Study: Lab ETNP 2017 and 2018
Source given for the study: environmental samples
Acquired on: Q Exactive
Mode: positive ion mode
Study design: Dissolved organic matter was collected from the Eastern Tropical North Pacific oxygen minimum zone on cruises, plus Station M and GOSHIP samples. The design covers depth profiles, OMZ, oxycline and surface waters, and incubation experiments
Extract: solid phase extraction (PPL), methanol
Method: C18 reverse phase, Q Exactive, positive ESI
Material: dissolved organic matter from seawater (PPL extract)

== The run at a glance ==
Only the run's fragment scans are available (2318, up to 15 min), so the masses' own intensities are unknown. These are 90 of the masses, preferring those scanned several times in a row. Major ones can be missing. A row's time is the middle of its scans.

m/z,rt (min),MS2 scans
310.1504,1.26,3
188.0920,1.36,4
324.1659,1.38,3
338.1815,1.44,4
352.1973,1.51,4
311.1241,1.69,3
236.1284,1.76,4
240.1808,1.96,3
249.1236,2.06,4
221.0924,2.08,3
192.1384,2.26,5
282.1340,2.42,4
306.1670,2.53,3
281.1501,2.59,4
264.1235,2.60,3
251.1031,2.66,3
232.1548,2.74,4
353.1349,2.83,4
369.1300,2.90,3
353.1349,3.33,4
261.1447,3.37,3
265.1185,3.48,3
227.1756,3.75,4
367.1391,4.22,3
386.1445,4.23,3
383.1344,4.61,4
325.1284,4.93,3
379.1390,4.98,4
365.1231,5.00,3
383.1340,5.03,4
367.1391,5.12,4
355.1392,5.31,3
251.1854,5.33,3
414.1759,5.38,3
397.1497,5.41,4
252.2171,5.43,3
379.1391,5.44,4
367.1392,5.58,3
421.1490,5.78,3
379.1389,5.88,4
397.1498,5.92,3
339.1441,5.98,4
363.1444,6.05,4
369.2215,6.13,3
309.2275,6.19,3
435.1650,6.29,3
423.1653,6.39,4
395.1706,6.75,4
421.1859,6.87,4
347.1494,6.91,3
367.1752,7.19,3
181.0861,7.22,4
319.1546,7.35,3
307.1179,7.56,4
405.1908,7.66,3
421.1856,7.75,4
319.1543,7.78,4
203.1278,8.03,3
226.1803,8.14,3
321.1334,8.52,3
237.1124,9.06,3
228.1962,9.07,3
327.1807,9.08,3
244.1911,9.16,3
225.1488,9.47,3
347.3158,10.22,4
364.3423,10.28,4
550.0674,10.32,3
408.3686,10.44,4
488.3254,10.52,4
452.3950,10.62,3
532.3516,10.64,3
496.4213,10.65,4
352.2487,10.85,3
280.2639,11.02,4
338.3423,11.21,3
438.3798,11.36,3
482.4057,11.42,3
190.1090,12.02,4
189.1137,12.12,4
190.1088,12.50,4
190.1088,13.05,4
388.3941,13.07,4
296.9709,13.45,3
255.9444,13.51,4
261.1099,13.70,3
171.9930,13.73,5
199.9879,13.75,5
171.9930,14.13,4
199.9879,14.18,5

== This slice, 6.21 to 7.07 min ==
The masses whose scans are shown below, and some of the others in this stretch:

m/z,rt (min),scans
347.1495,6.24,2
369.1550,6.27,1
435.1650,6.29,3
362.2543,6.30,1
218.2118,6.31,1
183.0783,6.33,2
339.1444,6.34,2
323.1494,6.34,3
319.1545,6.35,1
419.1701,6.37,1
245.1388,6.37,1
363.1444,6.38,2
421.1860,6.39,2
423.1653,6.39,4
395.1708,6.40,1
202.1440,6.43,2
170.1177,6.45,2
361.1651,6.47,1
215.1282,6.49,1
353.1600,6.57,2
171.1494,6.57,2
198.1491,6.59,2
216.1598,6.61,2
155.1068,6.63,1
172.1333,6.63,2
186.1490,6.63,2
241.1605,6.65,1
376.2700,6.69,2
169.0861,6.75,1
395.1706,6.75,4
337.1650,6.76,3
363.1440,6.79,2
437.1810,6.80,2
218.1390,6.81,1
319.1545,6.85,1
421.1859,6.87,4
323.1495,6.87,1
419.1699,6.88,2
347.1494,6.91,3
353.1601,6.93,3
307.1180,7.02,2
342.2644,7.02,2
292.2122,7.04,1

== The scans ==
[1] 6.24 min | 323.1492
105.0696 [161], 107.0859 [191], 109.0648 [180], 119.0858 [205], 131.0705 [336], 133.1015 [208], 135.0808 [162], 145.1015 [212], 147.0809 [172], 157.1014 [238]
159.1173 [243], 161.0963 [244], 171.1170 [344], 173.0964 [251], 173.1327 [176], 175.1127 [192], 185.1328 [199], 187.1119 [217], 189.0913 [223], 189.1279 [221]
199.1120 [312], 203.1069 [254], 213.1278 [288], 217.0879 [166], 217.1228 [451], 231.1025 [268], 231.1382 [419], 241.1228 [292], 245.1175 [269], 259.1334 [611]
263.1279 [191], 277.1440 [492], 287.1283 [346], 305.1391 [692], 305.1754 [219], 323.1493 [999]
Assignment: Ion C17H23O6+, likely [M+H]+ of C17H22O6; structure open.
Peak formulas, by exact mass: 105.0696: C8H9+; 107.0859: C8H11+; 109.0648: C7H9O+; 119.0858: C9H11+; 131.0705: C6H11O3+; 133.1015: C10H13+; 135.0808: C9H11O+; 145.1015: C11H13+; 147.0809: C10H11O+; 157.1014: C12H13+; 159.1173: C12H15+; 161.0963: C11H13O+; 171.1170: C13H15+; 173.0964: C12H13O+; 173.1327: C13H17+; 175.1127: C12H15O+; 185.1328: C14H17+; 187.1119: C13H15O+; 189.0913: C12H13O2+; 189.1279: C13H17O+; 199.1120: C14H15O+; 203.1069: C13H15O2+; 213.1278: C15H17O+; 217.1228: C14H17O2+; 231.1025: C14H15O3+ (C3H8O3 lost); 231.1382: C15H19O2+ (C2H4O4 lost); 241.1228: C16H17O2+; 245.1175: C15H17O3+ (C2H6O3 lost); 259.1334: C16H19O3+ (CH2O2 + H2O lost); 263.1279: C15H19O4+ (C2H4O2 lost); 277.1440: C16H21O4+ (CH2O2 lost); 287.1283: C17H19O4+ (2 H2O lost); 305.1391: C17H21O5+ (H2O lost); 323.1493: precursor

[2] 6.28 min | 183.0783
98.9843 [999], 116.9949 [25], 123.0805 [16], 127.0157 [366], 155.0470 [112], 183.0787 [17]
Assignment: [M+H]+ of C6H15O4P: Triethyl phosphate, CCOP(=O)(OCC)OCC. Likely class: Organic phosphoric acids and derivatives.
Peak formulas, by exact mass: 98.9843: H4O4P+ (C6H12 lost); 127.0157: C2H8O4P+ (C4H8 lost); 155.0470: C4H12O4P+ (C2H4 lost); 183.0787: precursor
Structure candidates for C6H15O4P [M+H]+, most likely first: Triethyl phosphate, CCOP(=O)(OCC)OCC (98%); something else (2%)

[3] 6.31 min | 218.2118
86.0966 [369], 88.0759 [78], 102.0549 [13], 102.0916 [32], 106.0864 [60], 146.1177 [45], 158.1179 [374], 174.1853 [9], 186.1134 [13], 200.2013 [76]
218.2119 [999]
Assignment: Ion formula C12H28NO2+; adduct and structure open.
Peak formulas, by exact mass: 86.0966: C5H12N+; 88.0759: C4H10NO+; 102.0916: C5H12NO+; 106.0864: C4H12NO2+; 146.1177: C7H16NO2+ (C5H12 lost); 200.2013: C12H26NO+ (H2O lost); 218.2119: precursor

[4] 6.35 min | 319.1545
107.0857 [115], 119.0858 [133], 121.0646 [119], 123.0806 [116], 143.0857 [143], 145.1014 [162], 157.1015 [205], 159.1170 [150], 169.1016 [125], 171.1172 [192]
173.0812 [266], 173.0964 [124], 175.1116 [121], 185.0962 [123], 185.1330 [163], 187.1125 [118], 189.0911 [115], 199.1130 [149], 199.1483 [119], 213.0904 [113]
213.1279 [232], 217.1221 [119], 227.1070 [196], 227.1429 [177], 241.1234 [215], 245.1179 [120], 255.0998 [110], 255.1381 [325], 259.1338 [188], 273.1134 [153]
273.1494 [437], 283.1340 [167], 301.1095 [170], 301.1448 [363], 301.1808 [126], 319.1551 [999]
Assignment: Ion formula C18H23O5+; adduct and structure open.
Peak formulas, by exact mass: 107.0857: C8H11+; 119.0858: C9H11+; 121.0646: C8H9O+; 123.0806: C8H11O+; 143.0857: C11H11+; 145.1014: C11H13+; 157.1015: C12H13+; 159.1170: C12H15+; 169.1016: C13H13+; 171.1172: C13H15+; 173.0812: C8H13O4+; 173.0964: C12H13O+; 175.1116: C12H15O+; 185.0962: C13H13O+; 185.1330: C14H17+; 187.1125: C13H15O+; 189.0911: C12H13O2+; 199.1130: C14H15O+; 199.1483: C15H19+; 213.0904: C14H13O2+; 213.1279: C15H17O+; 217.1221: C14H17O2+; 227.1070: C15H15O2+ (C3H8O3 lost); 227.1429: C16H19O+ (C2H4O4 lost); 241.1234: C16H17O2+ (C2H6O3 lost); 245.1179: C15H17O3+ (C3H6O2 lost); 255.1381: C17H19O2+ (CH2O2 + H2O lost); 259.1338: C16H19O3+ (C2H4O2 lost); 273.1134: C16H17O4+ (C2H6O lost); 273.1494: C17H21O3+ (CH2O2 lost); 283.1340: C18H19O3+ (2 H2O lost); 301.1448: C18H21O4+ (H2O lost); 319.1551: precursor

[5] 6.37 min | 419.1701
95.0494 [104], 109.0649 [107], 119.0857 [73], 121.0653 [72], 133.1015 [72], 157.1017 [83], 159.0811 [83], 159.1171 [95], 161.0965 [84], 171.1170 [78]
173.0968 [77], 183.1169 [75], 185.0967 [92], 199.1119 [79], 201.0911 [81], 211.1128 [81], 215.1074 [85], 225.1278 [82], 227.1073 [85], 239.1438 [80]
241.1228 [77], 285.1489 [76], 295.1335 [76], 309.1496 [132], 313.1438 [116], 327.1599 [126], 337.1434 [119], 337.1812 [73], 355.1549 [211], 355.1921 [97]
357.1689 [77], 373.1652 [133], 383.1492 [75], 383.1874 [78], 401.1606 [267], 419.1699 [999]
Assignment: Ion formula C22H27O8+; adduct and structure open.
Peak formulas, by exact mass: 95.0494: C6H7O+; 109.0649: C7H9O+; 119.0857: C9H11+; 121.0653: C8H9O+; 133.1015: C10H13+; 157.1017: C12H13+; 159.0811: C11H11O+; 159.1171: C12H15+; 161.0965: C11H13O+; 171.1170: C13H15+; 173.0968: C12H13O+; 183.1169: C14H15+; 185.0967: C13H13O+; 199.1119: C14H15O+; 201.0911: C13H13O2+; 211.1128: C15H15O+; 215.1074: C14H15O2+; 225.1278: C16H17O+; 227.1073: C15H15O2+; 239.1438: C17H19O+; 241.1228: C16H17O2+; 285.1489: C18H21O3+; 295.1335: C19H19O3+; 309.1496: C20H21O3+; 313.1438: C19H21O4+; 327.1599: C20H23O4+ (C2H4O4 lost); 337.1434: C21H21O4+; 355.1549: C21H23O5+ (CH2O2 + H2O lost); 357.1689: C21H25O5+ (CH2O3 lost); 373.1652: C21H25O6+ (CH2O2 lost); 383.1492: C22H23O6+ (2 H2O lost); 401.1606: C22H25O7+ (H2O lost); 419.1699: precursor

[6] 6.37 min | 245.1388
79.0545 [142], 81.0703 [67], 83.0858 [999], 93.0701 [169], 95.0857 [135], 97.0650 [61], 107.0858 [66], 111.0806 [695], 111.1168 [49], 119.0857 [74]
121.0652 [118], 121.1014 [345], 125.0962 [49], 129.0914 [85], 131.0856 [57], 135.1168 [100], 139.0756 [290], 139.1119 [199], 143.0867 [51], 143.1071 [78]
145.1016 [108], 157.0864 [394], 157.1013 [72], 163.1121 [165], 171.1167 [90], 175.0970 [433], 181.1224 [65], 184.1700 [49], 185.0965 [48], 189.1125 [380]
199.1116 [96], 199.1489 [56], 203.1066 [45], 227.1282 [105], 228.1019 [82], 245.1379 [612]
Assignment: Ion C12H21O5+, likely [M+H]+ of C12H20O5; structure open.
Peak formulas, by exact mass: 79.0545: C6H7+; 81.0703: C6H9+; 83.0858: C6H11+; 93.0701: C7H9+; 95.0857: C7H11+; 97.0650: C6H9O+; 107.0858: C8H11+; 111.0806: C7H11O+; 111.1168: C8H15+; 119.0857: C9H11+; 121.0652: C8H9O+; 121.1014: C9H13+; 125.0962: C8H13O+; 129.0914: C7H13O2+; 131.0856: C10H11+; 135.1168: C10H15+; 139.0756: C8H11O2+; 139.1119: C9H15O+; 143.1071: C8H15O2+; 145.1016: C11H13+; 157.0864: C8H13O3+ (C4H8O2 lost); 163.1121: C11H15O+; 175.0970: C8H15O4+ (C4H6O lost); 181.1224: C11H17O2+ (CH2O2 + H2O lost); 189.1125: C9H17O4+ (C3H4O lost); 227.1282: C12H19O4+ (H2O lost); 245.1379: precursor

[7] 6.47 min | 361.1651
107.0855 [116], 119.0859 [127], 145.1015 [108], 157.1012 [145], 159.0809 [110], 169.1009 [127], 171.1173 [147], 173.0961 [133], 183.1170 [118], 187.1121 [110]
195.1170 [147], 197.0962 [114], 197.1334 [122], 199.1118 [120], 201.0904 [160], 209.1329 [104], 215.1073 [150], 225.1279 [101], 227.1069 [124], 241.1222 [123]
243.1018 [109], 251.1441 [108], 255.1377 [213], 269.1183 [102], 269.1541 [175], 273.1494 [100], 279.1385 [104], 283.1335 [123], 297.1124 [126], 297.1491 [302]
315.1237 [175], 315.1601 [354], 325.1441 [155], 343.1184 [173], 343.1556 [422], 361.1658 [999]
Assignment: Ion formula C20H25O6+; adduct and structure open.
Peak formulas, by exact mass: 107.0855: C8H11+; 119.0859: C9H11+; 145.1015: C11H13+; 157.1012: C12H13+; 159.0809: C11H11O+; 169.1009: C13H13+; 171.1173: C13H15+; 173.0961: C12H13O+; 183.1170: C14H15+; 187.1121: C13H15O+; 195.1170: C15H15+; 197.0962: C14H13O+; 197.1334: C15H17+; 199.1118: C14H15O+; 201.0904: C13H13O2+; 209.1329: C16H17+; 215.1073: C14H15O2+; 225.1279: C16H17O+; 227.1069: C15H15O2+; 241.1222: C16H17O2+; 243.1018: C15H15O3+; 251.1441: C18H19O+; 255.1377: C17H19O2+; 269.1183: C17H17O3+ (C3H8O3 lost); 269.1541: C18H21O2+ (C2H4O4 lost); 273.1494: C17H21O3+ (C3H4O3 lost); 279.1385: C19H19O2+; 283.1335: C18H19O3+ (C2H6O3 lost); 297.1124: C18H17O4+; 297.1491: C19H21O3+ (CH2O2 + H2O lost); 315.1237: C18H19O5+ (C2H6O lost); 315.1601: C19H23O4+ (CH2O2 lost); 325.1441: C20H21O4+ (2 H2O lost); 343.1556: C20H23O5+ (H2O lost); 361.1658: precursor

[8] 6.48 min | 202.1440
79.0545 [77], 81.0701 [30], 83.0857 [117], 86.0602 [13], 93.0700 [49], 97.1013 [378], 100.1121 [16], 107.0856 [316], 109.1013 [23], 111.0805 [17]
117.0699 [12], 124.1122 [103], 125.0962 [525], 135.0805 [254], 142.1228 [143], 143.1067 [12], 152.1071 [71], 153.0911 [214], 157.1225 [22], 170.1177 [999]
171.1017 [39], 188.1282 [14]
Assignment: Ion formula C10H20NO3+; adduct and structure open.
Peak formulas, by exact mass: 79.0545: C6H7+; 83.0857: C6H11+; 93.0700: C7H9+; 97.1013: C7H13+; 107.0856: C8H11+; 124.1122: C8H14N+ (C2H6O3 lost); 125.0962: C8H13O+ (C2H7NO2 lost); 135.0805: C9H11O+; 142.1228: C8H16NO+ (C2H4O2 lost); 152.1071: C9H14NO+; 153.0911: C9H13O2+; 170.1177: C9H16NO2+ (CH4O lost)

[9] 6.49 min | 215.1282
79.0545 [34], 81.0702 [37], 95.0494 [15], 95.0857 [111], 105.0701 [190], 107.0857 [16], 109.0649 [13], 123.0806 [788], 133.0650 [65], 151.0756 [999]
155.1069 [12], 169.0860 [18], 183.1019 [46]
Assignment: Ion C11H19O4+, likely [M+H]+ of C11H18O4; structure open.
Peak formulas, by exact mass: 95.0857: C7H11+; 105.0701: C8H9+; 123.0806: C8H11O+ (C3H8O3 lost); 133.0650: C9H9O+; 151.0756: C9H11O2+; 183.1019: C10H15O3+ (CH4O lost)
Structure candidates for C11H18O4 [M+H]+, most likely first: COC(=O)CCC=CCCCC(=O)OC (in silico) (11%); dimethyl 2-(4-methylpent-4-enyl)propanedioate, C=C(C)CCCC(C(=O)OC)C(=O)OC (9%); dimethyl (Z)-3-methyloct-2-enedioate, COC(=O)C=C(C)CCCCC(=O)OC (4%); something else (76%)

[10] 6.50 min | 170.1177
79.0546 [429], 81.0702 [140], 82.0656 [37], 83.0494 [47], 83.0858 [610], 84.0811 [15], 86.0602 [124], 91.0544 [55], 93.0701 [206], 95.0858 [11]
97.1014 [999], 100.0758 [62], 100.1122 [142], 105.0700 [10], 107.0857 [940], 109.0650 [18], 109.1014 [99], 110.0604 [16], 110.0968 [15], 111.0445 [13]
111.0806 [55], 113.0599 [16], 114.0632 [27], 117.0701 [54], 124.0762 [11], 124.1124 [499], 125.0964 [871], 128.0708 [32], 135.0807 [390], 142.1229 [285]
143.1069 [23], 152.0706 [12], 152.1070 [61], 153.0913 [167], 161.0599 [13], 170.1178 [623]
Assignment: Ion formula C9H16NO2+; adduct and structure open. May be an in-source fragment.
Peak formulas, by exact mass: 79.0546: C6H7+ (C3H9NO2 lost); 81.0702: C6H9+ (C3H7NO2 lost); 83.0494: C5H7O+ (C4H9NO lost); 83.0858: C6H11+ (C3H5NO2 lost); 86.0602: C4H8NO+ (C5H8O lost); 91.0544: C7H7+; 93.0701: C7H9+ (C2H7NO2 lost); 97.1014: C7H13+ (C2H3NO2 lost); 100.0758: C5H10NO+ (C4H6O lost); 100.1122: C6H14N+ (C3H2O2 lost); 107.0857: C8H11+ (CH5NO2 lost); 109.1014: C8H13+ (CH3NO2 lost); 111.0806: C7H11O+ (C2H5NO lost); 117.0701: C9H9+ (2 H2O + NH3 lost); 124.1124: C8H14N+ (CH2O2 lost); 125.0964: C8H13O+ (CH3NO lost); 135.0807: C9H11O+ (H2O + NH3 lost); 142.1229: C8H16NO+ (CO lost); 152.1070: C9H14NO+ (H2O lost); 153.0913: C9H13O2+ (NH3 lost); 170.1178: precursor

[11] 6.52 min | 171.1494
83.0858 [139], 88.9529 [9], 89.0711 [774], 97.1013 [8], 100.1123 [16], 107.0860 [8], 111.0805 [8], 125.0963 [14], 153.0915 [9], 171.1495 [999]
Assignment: Ion C9H19N2O+, likely [M+H]+ of C9H18N2O; structure open.
Peak formulas, by exact mass: 83.0858: C6H11+ (C3H8N2O lost); 89.0711: C3H9N2O+ (C6H10 lost); 171.1495: precursor
Structure candidates for C9H18N2O [M+H]+, most likely first: 2-amino-N-cyclohexylpropanamide, CC(N)C(=O)NC1CCCCC1 (8%); 2-(methylamino)-N-(1-methylcyclopentyl)acetamide, CNCC(=O)NC1(C)CCCC1 (4%); 1-Cyclohexyl-3-ethylurea, CCNC(=O)NC1CCCCC1 (4%); something else (84%)

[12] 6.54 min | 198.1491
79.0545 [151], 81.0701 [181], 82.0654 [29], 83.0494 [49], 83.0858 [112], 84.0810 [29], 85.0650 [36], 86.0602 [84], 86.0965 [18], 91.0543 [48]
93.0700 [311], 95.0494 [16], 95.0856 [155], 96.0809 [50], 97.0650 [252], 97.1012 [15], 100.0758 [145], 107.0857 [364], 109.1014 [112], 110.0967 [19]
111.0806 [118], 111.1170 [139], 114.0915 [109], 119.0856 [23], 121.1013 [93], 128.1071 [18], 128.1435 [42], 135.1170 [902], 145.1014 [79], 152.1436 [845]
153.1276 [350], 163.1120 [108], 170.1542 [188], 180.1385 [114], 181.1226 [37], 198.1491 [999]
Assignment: Ion formula C11H20NO2+; adduct and structure open.
Peak formulas, by exact mass: 79.0545: C6H7+; 81.0701: C6H9+; 83.0494: C5H7O+; 83.0858: C6H11+; 86.0602: C4H8NO+; 91.0543: C7H7+; 93.0700: C7H9+; 95.0856: C7H11+; 96.0809: C6H10N+; 97.0650: C6H9O+; 100.0758: C5H10NO+ (C6H10O lost); 107.0857: C8H11+ (C3H9NO2 lost); 109.1014: C8H13+ (C3H7NO2 lost); 111.0806: C7H11O+ (C4H9NO lost); 111.1170: C8H15+ (C3H5NO2 lost); 114.0915: C6H12NO+ (C5H8O lost); 121.1013: C9H13+ (C2H7NO2 lost); 128.1435: C8H18N+ (C3H2O2 lost); 135.1170: C10H15+ (CH5NO2 lost); 145.1014: C11H13+ (2 H2O + NH3 lost); 152.1436: C10H18N+ (CH2O2 lost); 153.1276: C10H17O+ (CH3NO lost); 163.1120: C11H15O+ (H2O + NH3 lost); 170.1542: C10H20NO+ (CO lost); 180.1385: C11H18NO+ (H2O lost); 181.1226: C11H17O2+ (NH3 lost); 198.1491: precursor

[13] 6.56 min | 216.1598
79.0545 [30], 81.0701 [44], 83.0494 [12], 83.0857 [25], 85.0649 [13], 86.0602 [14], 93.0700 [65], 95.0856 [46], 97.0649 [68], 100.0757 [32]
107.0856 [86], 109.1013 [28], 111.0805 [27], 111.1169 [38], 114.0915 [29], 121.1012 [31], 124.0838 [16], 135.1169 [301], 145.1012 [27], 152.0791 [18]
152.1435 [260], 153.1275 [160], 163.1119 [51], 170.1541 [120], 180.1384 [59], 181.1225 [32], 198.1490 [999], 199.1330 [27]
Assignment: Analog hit: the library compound | CCCC(C)CC(CN)CC(=O)O | [M+H]+ | delta +27.9949 | +CO. Likely C11H21NO3, observed as [M+H]+. The scaffold is a hypothesis.
Peak formulas, by exact mass: 79.0545: C6H7+; 81.0701: C6H9+; 83.0494: C5H7O+; 83.0857: C6H11+; 85.0649: C5H9O+; 93.0700: C7H9+; 95.0856: C7H11+; 97.0649: C6H9O+; 100.0757: C5H10NO+; 107.0856: C8H11+; 109.1013: C8H13+; 111.0805: C7H11O+; 111.1169: C8H15+; 135.1169: C10H15+; 152.1435: C10H18N+ (CH2O2 + H2O lost); 153.1275: C10H17O+ (CH5NO2 lost); 163.1119: C11H15O+ (2 H2O + NH3 lost); 170.1541: C10H20NO+ (CH2O2 lost); 180.1384: C11H18NO+ (2 H2O lost); 181.1225: C11H17O2+ (H2O + NH3 lost); 198.1490: C11H20NO2+ (H2O lost); 199.1330: C11H19O3+ (NH3 lost)

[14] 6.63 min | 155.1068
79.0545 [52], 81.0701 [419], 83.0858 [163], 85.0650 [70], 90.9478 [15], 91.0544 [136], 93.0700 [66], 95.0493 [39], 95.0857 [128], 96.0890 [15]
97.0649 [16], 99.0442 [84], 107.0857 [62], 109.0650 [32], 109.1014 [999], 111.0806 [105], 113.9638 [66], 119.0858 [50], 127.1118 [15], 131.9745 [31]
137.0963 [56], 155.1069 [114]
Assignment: Ion C9H15O2+, likely [M+H]+ of C9H14O2; structure open.
Peak formulas, by exact mass: 79.0545: C6H7+ (C3H8O2 lost); 81.0701: C6H9+ (C3H6O2 lost); 83.0858: C6H11+ (C3H4O2 lost); 85.0650: C5H9O+ (C4H6O lost); 91.0544: C7H7+; 93.0700: C7H9+ (C2H6O2 lost); 95.0857: C7H11+ (C2H4O2 lost); 99.0442: C5H7O2+ (C4H8 lost); 107.0857: C8H11+ (CH4O2 lost); 109.1014: C8H13+ (CH2O2 lost); 111.0806: C7H11O+ (C2H4O lost); 119.0858: C9H11+ (2 H2O lost); 137.0963: C9H13O+ (H2O lost); 155.1069: precursor

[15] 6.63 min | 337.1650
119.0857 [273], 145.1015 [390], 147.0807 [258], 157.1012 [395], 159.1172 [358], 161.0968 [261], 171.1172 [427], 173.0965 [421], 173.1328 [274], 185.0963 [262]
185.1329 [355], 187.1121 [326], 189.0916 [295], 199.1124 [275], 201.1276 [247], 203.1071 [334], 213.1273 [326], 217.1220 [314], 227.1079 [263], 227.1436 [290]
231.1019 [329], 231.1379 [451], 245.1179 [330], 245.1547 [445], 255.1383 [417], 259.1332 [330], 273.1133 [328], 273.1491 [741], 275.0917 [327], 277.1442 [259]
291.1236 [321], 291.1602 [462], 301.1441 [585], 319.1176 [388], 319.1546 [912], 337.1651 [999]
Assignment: Ion C18H25O6+, likely [M+H]+ of C18H24O6; structure open.
Peak formulas, by exact mass: 119.0857: C9H11+; 145.1015: C11H13+; 147.0807: C10H11O+; 157.1012: C12H13+; 159.1172: C12H15+; 161.0968: C11H13O+; 171.1172: C13H15+; 173.0965: C12H13O+; 173.1328: C13H17+; 185.0963: C13H13O+; 185.1329: C14H17+; 187.1121: C13H15O+; 189.0916: C12H13O2+; 199.1124: C14H15O+; 201.1276: C14H17O+; 203.1071: C13H15O2+; 213.1273: C15H17O+; 217.1220: C14H17O2+; 227.1079: C15H15O2+; 227.1436: C16H19O+; 231.1019: C14H15O3+; 231.1379: C15H19O2+; 245.1179: C15H17O3+ (C3H8O3 lost); 245.1547: C16H21O2+ (C2H4O4 lost); 255.1383: C17H19O2+; 259.1332: C16H19O3+ (C2H6O3 lost); 273.1133: C16H17O4+; 273.1491: C17H21O3+ (CH2O2 + H2O lost); 275.0917: C15H15O5+; 277.1442: C16H21O4+ (C2H4O2 lost); 291.1236: C16H19O5+ (C2H6O lost); 291.1602: C17H23O4+ (CH2O2 lost); 301.1441: C18H21O4+ (2 H2O lost); 319.1546: C18H23O5+ (H2O lost); 337.1651: precursor

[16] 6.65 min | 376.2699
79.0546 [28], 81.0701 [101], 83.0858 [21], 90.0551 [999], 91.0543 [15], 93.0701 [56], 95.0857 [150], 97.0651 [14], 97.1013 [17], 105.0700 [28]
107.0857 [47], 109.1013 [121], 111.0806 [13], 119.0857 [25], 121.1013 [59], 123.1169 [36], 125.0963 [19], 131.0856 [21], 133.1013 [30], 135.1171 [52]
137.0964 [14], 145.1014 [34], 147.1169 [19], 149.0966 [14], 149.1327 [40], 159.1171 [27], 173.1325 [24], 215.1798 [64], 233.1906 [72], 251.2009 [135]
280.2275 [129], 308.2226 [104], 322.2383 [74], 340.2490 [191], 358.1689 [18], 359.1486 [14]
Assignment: Ion C19H38NO6+, likely [M+H]+ of C19H37NO6; structure open.
Peak formulas, by exact mass: 81.0701: C6H9+; 90.0551: C3H8NO2+; 93.0701: C7H9+; 95.0857: C7H11+; 107.0857: C8H11+; 109.1013: C8H13+; 121.1013: C9H13+; 135.1171: C10H15+; 149.1327: C11H17+; 215.1798: C16H23+; 233.1906: C16H25O+; 251.2009: C16H27O2+; 280.2275: C17H30NO2+; 308.2226: C18H30NO3+; 322.2383: C19H32NO3+ (3 H2O lost); 340.2490: C19H34NO4+ (2 H2O lost)

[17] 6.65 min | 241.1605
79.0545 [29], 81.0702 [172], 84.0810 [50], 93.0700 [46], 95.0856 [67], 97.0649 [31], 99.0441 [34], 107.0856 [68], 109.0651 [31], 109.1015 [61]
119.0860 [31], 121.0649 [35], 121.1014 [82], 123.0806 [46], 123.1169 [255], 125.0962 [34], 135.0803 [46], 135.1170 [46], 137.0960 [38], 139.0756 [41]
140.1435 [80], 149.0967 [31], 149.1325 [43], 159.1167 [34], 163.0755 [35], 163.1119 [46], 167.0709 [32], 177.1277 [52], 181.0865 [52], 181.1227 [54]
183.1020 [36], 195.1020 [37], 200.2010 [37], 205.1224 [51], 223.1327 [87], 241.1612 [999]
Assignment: Fragments with one fitting formula: 163.1119 C11H15O+, 159.1167 C12H15+, 149.1325 C11H17+, 149.0967 C10H13O+, 137.0960 C9H13O+, 135.1170 C10H15+, 135.0803 C9H11O+, 125.0962 C8H13O+, 123.1169 C9H15+, 123.0806 C8H11O+, 121.1014 C9H13+, 121.0649 C8H9O+, 119.0860 C9H11+, 109.1015 C8H13+, 109.0651 C7H9O+, 107.0856 C8H11+, 97.0649 C6H9O+, 95.0856 C7H11+, 93.0700 C7H9+, 81.0702 C6H9+, 79.0545 C6H7+. No confident formula. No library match.

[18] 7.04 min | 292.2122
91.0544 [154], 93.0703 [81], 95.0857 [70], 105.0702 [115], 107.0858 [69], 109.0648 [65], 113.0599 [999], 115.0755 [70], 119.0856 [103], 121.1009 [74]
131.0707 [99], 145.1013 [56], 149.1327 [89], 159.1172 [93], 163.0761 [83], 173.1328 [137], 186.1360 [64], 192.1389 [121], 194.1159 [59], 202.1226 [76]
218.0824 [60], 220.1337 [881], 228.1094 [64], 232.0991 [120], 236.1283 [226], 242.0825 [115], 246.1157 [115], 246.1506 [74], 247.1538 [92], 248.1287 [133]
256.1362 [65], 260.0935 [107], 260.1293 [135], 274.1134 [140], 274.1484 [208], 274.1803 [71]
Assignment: Ion formula C14H30NO5+; adduct and structure open. A better scan would help confirm this.

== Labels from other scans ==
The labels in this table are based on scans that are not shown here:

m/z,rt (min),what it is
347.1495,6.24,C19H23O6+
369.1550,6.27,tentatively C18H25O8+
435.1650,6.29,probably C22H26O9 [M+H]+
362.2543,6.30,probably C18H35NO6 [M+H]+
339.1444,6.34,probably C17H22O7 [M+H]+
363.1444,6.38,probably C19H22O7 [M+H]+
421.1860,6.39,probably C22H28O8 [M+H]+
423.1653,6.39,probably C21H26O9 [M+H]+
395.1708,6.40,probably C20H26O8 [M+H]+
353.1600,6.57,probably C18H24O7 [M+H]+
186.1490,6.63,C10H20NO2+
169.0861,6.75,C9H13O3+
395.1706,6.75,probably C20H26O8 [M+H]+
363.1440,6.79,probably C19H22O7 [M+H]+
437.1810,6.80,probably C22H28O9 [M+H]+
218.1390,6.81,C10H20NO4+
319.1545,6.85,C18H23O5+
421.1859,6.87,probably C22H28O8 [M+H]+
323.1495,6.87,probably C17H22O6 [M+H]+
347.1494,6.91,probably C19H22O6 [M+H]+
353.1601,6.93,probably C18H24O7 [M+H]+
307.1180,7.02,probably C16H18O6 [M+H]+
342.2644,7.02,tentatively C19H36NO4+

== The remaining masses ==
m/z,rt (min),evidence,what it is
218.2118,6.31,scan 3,C12H28NO2+
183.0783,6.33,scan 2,"Triethyl phosphate, C6H15O4P [M+H]+, usually a lab contaminant"
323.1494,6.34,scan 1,probably C17H22O6 [M+H]+
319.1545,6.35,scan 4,C18H23O5+
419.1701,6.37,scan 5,C22H27O8+
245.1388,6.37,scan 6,probably C12H20O5 [M+H]+
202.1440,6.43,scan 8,C10H20NO3+
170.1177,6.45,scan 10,C9H16NO2+
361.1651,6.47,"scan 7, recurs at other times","C20H25O6+ (perhaps background, or a peak's tail)"
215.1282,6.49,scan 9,probably C11H18O4 [M+H]+
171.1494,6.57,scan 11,probably C9H18N2O [M+H]+
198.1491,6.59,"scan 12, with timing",probably [M+H-H2O]+ of the molecule that gives 216.1598 (C11H21NO3)
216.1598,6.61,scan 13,probably C11H21NO3 [M+H]+
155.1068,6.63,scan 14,probably C9H14O2 [M+H]+
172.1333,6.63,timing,probably [M+NH4]+ of the molecule that gives 155.1068 (C9H14O2)
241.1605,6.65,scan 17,unassigned
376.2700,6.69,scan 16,probably C19H37NO6 [M+H]+
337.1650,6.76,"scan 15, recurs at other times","probably C18H24O6 [M+H]+ (perhaps background, or a peak's tail)"
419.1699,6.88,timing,probably [M+H-H2O]+ of the molecule that gives 437.1810 (C22H28O9)
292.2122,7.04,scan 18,probably C14H30NO5+

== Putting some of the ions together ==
- At 6.61 min, 2 masses probably come from one molecule, C11H21NO3: 216.1598 [M+H]+ and 198.1491 [M+H-H2O]+.
- At 6.63 min, 2 masses probably come from one molecule, C9H14O2: 155.1068 [M+H]+ and 172.1333 [M+NH4]+.
- At 6.80 min, 2 masses probably come from one molecule, C22H28O9: 437.1810 [M+H]+ and 419.1699 [M+H-H2O]+.